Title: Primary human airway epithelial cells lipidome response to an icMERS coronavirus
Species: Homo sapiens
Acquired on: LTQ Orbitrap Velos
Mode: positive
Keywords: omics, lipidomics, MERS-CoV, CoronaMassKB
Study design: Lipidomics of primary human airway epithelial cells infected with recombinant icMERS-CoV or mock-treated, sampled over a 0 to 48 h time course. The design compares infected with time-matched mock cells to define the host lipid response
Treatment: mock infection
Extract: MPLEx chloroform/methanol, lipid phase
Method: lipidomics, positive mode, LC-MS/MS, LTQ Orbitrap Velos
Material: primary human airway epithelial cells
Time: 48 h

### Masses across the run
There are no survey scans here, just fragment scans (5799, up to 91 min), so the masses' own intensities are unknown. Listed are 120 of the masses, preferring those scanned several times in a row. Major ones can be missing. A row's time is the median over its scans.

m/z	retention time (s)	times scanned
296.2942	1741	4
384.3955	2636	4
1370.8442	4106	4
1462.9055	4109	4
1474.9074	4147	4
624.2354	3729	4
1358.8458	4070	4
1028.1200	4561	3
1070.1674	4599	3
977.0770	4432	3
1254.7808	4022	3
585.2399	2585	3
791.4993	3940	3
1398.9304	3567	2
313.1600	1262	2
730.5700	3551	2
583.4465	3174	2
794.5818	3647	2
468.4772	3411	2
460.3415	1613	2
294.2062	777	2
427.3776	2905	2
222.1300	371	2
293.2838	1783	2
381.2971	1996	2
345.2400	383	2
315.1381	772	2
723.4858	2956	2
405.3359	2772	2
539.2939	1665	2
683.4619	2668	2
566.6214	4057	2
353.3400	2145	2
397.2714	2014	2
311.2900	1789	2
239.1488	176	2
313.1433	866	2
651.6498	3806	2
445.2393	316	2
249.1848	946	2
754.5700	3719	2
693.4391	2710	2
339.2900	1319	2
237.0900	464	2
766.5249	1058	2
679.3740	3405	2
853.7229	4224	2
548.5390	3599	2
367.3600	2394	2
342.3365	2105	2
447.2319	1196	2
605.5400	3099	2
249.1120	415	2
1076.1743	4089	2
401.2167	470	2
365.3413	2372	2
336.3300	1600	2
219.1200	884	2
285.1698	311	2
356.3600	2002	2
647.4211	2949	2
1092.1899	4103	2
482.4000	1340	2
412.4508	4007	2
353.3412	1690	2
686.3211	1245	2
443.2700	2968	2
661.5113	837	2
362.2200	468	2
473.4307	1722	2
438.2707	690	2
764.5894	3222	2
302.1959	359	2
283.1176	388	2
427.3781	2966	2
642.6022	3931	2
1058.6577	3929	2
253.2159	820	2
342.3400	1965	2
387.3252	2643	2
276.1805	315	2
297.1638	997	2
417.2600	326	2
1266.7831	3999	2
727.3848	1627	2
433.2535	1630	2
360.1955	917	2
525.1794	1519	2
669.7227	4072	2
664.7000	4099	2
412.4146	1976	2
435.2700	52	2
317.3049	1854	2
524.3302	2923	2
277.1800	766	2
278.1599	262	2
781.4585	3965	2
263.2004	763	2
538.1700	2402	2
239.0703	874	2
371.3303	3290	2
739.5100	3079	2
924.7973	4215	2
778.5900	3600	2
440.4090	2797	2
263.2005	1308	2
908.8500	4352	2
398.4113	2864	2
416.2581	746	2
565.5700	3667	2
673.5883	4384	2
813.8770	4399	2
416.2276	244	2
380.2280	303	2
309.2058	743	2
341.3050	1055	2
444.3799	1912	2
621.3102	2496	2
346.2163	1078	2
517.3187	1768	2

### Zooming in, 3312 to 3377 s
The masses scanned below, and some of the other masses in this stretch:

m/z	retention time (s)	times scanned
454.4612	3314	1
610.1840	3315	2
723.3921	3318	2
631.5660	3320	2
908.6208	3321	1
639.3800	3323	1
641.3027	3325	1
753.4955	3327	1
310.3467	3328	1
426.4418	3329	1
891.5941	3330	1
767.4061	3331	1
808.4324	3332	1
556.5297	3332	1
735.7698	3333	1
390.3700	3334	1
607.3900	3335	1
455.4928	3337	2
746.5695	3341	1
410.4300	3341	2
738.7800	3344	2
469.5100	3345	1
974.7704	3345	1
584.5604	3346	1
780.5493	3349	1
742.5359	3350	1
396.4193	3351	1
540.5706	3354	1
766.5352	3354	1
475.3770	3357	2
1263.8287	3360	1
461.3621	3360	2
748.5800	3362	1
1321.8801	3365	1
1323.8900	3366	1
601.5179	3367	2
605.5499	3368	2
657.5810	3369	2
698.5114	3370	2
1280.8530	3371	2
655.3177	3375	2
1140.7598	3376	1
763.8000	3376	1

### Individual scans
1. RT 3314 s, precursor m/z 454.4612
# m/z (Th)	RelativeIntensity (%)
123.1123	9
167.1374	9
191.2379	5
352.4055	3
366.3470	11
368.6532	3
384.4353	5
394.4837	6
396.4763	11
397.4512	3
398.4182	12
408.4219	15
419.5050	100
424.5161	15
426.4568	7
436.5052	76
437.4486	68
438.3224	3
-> Tentative composition C29H60NO2+. Much of the strong signal is not assigned to this ion.

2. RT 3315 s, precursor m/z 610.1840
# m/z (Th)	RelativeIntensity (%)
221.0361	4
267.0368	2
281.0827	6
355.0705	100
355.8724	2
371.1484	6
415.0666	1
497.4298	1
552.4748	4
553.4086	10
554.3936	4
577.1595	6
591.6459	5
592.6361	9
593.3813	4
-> Reads as siloxane background ion. A better scan would help confirm this. Confidence 0.93.

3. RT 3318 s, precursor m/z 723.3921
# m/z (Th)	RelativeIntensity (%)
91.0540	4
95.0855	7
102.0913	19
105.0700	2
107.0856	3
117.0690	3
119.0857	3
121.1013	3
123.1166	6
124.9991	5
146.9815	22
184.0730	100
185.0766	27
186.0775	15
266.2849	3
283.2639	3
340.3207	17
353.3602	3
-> By mass alone: 123.1166 C9H15+, 102.0913 C5H12NO+, 95.0855 C7H11+.

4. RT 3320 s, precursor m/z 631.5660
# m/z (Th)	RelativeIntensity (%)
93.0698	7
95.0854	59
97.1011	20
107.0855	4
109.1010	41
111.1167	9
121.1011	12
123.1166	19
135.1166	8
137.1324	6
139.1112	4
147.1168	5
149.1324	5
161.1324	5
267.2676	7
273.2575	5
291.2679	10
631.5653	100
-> Tentative composition C41H75O4+.
Annotated peaks: 631.5653: precursor | 291.2679: C20H35O+ | 273.2575: C20H33+ | 267.2676: C18H35O+ | 161.1324: C12H17+ | 149.1324: C11H17+ | 147.1168: C11H15+ | 139.1112: C9H15O+ | 137.1324: C10H17+ | 135.1166: C10H15+ | 123.1166: C9H15+ | 121.1011: C9H13+ | 111.1167: C8H15+ | 109.1010: C8H13+ | 107.0855: C8H11+ | 97.1011: C7H13+ | 95.0854: C7H11+ | 93.0698: C7H9+

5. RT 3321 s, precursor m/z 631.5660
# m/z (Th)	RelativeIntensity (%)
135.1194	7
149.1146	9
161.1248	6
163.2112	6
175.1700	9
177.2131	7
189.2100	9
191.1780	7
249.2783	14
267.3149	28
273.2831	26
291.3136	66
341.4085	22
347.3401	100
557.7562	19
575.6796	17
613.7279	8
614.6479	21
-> Tentative composition C41H75O4+. Much of the strong signal is not assigned to this ion.

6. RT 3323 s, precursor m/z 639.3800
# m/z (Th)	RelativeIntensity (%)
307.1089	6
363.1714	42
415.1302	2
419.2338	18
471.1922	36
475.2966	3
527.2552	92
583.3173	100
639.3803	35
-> Precursor loses C4H8 to 583.3173. Ranked ion formulas (unconfirmed): C38H56O6P+ 0.38.

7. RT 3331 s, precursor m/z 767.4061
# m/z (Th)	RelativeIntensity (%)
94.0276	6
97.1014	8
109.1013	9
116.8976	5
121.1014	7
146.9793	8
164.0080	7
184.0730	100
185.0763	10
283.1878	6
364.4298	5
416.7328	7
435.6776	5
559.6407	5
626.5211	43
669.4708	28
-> By mass alone: 121.1014 C9H13+, 109.1013 C8H13+, 97.1014 C7H13+.

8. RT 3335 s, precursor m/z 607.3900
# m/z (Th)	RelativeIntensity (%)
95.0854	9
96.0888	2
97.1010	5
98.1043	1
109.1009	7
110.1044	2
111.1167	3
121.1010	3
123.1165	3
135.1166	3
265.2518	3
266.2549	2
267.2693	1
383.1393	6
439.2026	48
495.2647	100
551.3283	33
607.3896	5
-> Likely formula C38H55O4P ([M+H]+, ion C38H56O4P+). Confidence 0.80.
Annotated peaks: 607.3896: precursor | 551.3283: C34H48O4P+ loss of C4H8 | 495.2647: C30H40O4P+ | 439.2026: C26H32O4P+ | 383.1393: C22H24O4P+ | 109.1009: C8H13+ | 97.1010: C7H13+ | 95.0854: C7H11+
Ranked candidates for C38H55O4P [M+H]+: CC(C)(C)c1ccc(OP(=O)(Oc2ccc(C(C)(C)C)cc2C(C)(C)C)Oc2ccc(C(C)(C)C)cc2C(C)(C)C)cc1 (in silico) (15%) | (2-tert-butylphenyl) bis(2,4-ditert-butylphenyl) phosphate, CC(C)(C)c1ccc(OP(=O)(Oc2ccccc2C(C)(C)C)Oc2ccc(C(C)(C)C)cc2C(C)(C)C)c(C(C)(C)C)c1 (6%) | not listed (79%)

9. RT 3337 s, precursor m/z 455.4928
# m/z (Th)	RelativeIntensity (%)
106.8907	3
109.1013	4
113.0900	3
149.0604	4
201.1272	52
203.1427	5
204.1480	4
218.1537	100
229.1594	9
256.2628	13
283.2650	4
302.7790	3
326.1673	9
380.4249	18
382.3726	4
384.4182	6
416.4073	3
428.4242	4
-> Ranked ion formulas (unconfirmed): C29H63N2O+ 0.72. Top candidate: [M+H]+ of C29H62N2O. If C29H63N2O+: fragments: 384.4182 C25H54NO+, 380.4249 C26H54N+, 256.2628 C16H34NO+.

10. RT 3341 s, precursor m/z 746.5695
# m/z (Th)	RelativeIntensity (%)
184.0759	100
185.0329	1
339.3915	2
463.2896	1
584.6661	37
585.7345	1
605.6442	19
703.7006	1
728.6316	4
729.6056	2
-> Likely formula C41H80NO8P ([M+H]+, ion C41H81NO8P+). Confidence 0.91. Class: Glycerophospholipids.
Annotated peaks: 184.0759: C12H10NO+

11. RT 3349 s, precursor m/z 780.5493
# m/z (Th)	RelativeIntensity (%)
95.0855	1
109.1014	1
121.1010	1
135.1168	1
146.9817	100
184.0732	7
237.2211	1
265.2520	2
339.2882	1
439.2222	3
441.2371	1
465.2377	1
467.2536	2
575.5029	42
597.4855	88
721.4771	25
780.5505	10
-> Likely formula C42H80NO8P ([M+Na]+, ion C42H80NNaO8P+). Confidence 0.83.
Annotated peaks: 780.5505: precursor | 721.4771: C39H71NaO8P+ loss of C3H9N | 146.9817: C2H5NaO4P+

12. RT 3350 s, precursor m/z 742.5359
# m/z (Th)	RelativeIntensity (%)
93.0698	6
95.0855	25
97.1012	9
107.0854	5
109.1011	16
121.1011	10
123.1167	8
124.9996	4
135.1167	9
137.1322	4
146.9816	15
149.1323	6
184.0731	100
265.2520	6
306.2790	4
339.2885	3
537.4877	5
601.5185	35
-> The ion is C41H77NO8P+. Confidence 1.00. Class: Glycerophospholipids.
Annotated peaks: 601.5185: C39H69O4+ | 537.4877: C34H65O4+ | 306.2790: C20H36NO+ | 265.2520: C18H33O+ | 184.0731: C5H15NO4P+ | 149.1323: C11H17+ | 137.1322: C10H17+ | 135.1167: C10H15+ | 123.1167: C9H15+ | 121.1011: C9H13+ | 109.1011: C8H13+ | 107.0854: C8H11+ | 97.1012: C7H13+ | 95.0855: C7H11+ | 93.0698: C7H9+

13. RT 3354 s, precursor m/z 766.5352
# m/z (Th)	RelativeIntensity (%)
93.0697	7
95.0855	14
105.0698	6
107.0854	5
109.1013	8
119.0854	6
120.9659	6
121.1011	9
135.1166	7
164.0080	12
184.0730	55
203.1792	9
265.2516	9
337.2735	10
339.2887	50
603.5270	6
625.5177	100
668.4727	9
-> The ion is C43H77NO8P+. Confidence 0.99.
Annotated peaks: 625.5177: C41H69O4+ | 339.2887: C21H39O3+ | 337.2735: C21H37O3+ | 265.2516: C18H33O+ | 203.1792: C15H23+ | 184.0730: C5H15NO4P+ | 135.1166: C10H15+ | 121.1011: C9H13+ | 119.0854: C9H11+ | 109.1013: C8H13+ | 107.0854: C8H11+ | 105.0698: C8H9+ | 95.0855: C7H11+ | 93.0697: C7H9+

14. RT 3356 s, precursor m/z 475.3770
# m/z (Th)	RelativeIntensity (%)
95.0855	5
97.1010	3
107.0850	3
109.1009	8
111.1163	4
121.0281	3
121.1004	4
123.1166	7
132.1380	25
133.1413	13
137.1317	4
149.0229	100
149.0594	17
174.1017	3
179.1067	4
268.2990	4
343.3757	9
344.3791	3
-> Likely formula C30H50O4 ([M+H]+, ion C30H51O4+). Confidence 0.80.
Annotated peaks: 179.1067: C11H15O2+ | 149.0594: C9H9O2+ | 149.0229: C8H5O3+ | 123.1166: C9H15+ | 121.1004: C9H13+ | 109.1009: C8H13+ | 95.0855: C7H11+
Ranked candidates for C30H50O4 [M+H]+: Diundecyl phthalate, CCCCCCCCCCCOC(=O)c1ccccc1C(=O)OCCCCCCCCCCC (22%) | 1-O-decyl 2-O-dodecyl benzene-1,2-dicarboxylate, CCCCCCCCCCCCOC(=O)c1ccccc1C(=O)OCCCCCCCCCC (4%) | not listed (74%)

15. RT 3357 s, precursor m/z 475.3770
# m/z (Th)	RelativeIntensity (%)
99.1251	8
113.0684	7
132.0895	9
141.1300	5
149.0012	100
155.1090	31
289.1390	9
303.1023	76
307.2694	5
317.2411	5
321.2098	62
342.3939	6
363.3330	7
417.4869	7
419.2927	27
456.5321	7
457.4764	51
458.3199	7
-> Tentative composition C30H51O4+. A better scan would help confirm this. Much of the strong signal is not assigned to this ion.

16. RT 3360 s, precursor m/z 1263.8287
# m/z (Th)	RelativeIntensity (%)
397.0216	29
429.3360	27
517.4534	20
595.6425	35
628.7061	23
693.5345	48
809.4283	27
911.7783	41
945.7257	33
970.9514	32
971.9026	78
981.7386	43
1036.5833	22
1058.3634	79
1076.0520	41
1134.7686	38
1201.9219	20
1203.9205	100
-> Tentative composition C65H119N2O21+. A better scan would help confirm this.

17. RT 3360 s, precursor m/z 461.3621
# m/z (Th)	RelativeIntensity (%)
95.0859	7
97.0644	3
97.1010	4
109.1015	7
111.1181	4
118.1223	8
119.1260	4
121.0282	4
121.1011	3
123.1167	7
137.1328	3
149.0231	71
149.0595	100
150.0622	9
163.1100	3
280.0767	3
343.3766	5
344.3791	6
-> Ranked ion formulas (unconfirmed): C29H49O4+ 0.64. If C29H49O4+: fragments: 149.0595 C9H9O2+, 149.0231 C8H5O3+, 123.1167 C9H15+, 121.0282 C7H5O2+, 109.1015 C8H13+, 97.1010 C7H13+, 95.0859 C7H11+.

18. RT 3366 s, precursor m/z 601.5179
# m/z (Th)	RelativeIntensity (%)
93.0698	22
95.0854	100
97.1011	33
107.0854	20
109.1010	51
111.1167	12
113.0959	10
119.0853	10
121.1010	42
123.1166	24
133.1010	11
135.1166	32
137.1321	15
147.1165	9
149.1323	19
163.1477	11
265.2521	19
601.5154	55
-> Likely formula C39H70O5 ([M+H-H2O]+, ion C39H69O4+). Confidence 0.92. Class: Glycerolipids.
Annotated peaks: 601.5154: precursor | 265.2521: C18H33O+ | 163.1477: C12H19+ | 149.1323: C11H17+ | 147.1165: C11H15+ | 137.1321: C10H17+ | 135.1166: C10H15+ | 133.1010: C10H13+ | 123.1166: C9H15+ | 121.1010: C9H13+ | 119.0853: C9H11+ | 113.0959: C7H13O+ | 111.1167: C8H15+ | 109.1010: C8H13+ | 107.0854: C8H11+ | 97.1011: C7H13+ | 95.0854: C7H11+ | 93.0698: C7H9+

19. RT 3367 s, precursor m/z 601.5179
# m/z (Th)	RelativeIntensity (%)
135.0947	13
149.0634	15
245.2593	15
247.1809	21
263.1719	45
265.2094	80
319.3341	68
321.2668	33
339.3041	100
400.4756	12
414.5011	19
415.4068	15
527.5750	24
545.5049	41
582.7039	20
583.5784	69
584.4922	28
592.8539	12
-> The ion is C39H69O4+. A better scan would help confirm this.

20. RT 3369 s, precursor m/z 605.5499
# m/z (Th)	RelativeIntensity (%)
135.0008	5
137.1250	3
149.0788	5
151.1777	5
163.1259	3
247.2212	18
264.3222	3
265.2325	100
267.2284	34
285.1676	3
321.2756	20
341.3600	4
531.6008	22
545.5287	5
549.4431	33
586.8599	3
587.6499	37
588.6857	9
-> The ion is C39H73O4+. A better scan would help confirm this. Much of the strong signal is not assigned to this ion.

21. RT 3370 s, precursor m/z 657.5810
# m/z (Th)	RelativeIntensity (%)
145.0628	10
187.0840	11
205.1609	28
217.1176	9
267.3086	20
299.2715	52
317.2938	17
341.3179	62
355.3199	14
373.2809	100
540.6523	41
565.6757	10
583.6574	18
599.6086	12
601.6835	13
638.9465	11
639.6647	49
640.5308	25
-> Tentative composition C43H77O4+. Much of the strong signal is not assigned to this ion.

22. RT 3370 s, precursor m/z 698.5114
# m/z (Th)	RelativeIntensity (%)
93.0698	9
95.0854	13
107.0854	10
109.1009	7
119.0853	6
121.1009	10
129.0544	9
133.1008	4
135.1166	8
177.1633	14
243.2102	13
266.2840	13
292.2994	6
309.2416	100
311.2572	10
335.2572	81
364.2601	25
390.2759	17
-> The ion is C39H73NO7P+. Confidence 1.00.
Annotated peaks: 390.2759: C20H41NO4P+ | 364.2601: C18H39NO4P+ | 335.2572: C21H35O3+ | 311.2572: C19H35O3+ | 309.2416: C19H33O3+ | 292.2994: C20H38N+ | 266.2840: C18H36N+ | 243.2102: C18H27+ | 177.1633: C13H21+ | 135.1166: C10H15+ | 133.1008: C10H13+ | 129.0544: C6H9O3+ | 121.1009: C9H13+ | 119.0853: C9H11+ | 109.1009: C8H13+ | 107.0854: C8H11+ | 95.0854: C7H11+ | 93.0698: C7H9+

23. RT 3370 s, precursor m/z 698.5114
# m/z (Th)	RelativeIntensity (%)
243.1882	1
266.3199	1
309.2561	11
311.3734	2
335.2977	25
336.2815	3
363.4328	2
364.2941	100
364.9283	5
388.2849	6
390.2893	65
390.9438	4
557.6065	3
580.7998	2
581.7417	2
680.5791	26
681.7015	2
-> Tentative composition C39H73NO7P+.

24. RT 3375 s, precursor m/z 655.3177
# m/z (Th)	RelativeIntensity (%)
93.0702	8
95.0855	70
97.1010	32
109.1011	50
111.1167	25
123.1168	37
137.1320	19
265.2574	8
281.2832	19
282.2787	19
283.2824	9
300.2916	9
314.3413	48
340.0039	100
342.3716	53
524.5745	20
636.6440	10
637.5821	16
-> By mass alone: 137.1320 C10H17+, 123.1168 C9H15+, 111.1167 C8H15+, 109.1011 C8H13+, 97.1010 C7H13+, 95.0855 C7H11+, 93.0702 C7H9+.

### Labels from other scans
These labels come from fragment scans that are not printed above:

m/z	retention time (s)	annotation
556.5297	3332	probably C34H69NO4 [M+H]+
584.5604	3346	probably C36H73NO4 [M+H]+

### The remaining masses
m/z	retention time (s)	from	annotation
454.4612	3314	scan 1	tentatively C29H60NO2+ (the spectrum may be mixed)
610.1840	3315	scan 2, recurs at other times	probably a siloxane background ion (perhaps background, or a peak's tail)
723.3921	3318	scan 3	unlabelled
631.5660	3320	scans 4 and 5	tentatively C41H75O4+
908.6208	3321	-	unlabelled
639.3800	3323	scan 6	unlabelled
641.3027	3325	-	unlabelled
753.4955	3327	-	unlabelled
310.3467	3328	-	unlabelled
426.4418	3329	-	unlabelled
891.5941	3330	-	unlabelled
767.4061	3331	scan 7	unlabelled
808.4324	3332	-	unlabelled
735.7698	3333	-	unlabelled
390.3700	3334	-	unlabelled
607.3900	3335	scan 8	probably C38H55O4P [M+H]+
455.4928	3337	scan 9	unlabelled
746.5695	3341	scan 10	probably C41H80NO8P [M+H]+
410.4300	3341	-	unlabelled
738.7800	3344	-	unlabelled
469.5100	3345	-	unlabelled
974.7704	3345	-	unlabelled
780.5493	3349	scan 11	probably C42H80NO8P [M+Na]+
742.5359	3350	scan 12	C41H77NO8P+
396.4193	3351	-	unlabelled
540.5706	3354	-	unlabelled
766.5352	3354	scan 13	C43H77NO8P+
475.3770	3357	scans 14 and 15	probably C30H50O4 [M+H]+
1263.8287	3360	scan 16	tentatively C65H119N2O21+
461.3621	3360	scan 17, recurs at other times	unlabelled (perhaps background, or a peak's tail)
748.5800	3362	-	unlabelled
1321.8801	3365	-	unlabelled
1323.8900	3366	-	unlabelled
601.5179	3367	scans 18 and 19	probably C39H70O5 [M+H-H2O]+
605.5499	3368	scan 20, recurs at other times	probably C39H73O4+ (the spectrum may be mixed) (perhaps background, or a peak's tail)
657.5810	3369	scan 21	tentatively C43H77O4+ (the spectrum may be mixed)
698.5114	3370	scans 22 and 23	C39H73NO7P+
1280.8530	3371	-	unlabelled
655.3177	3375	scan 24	unlabelled
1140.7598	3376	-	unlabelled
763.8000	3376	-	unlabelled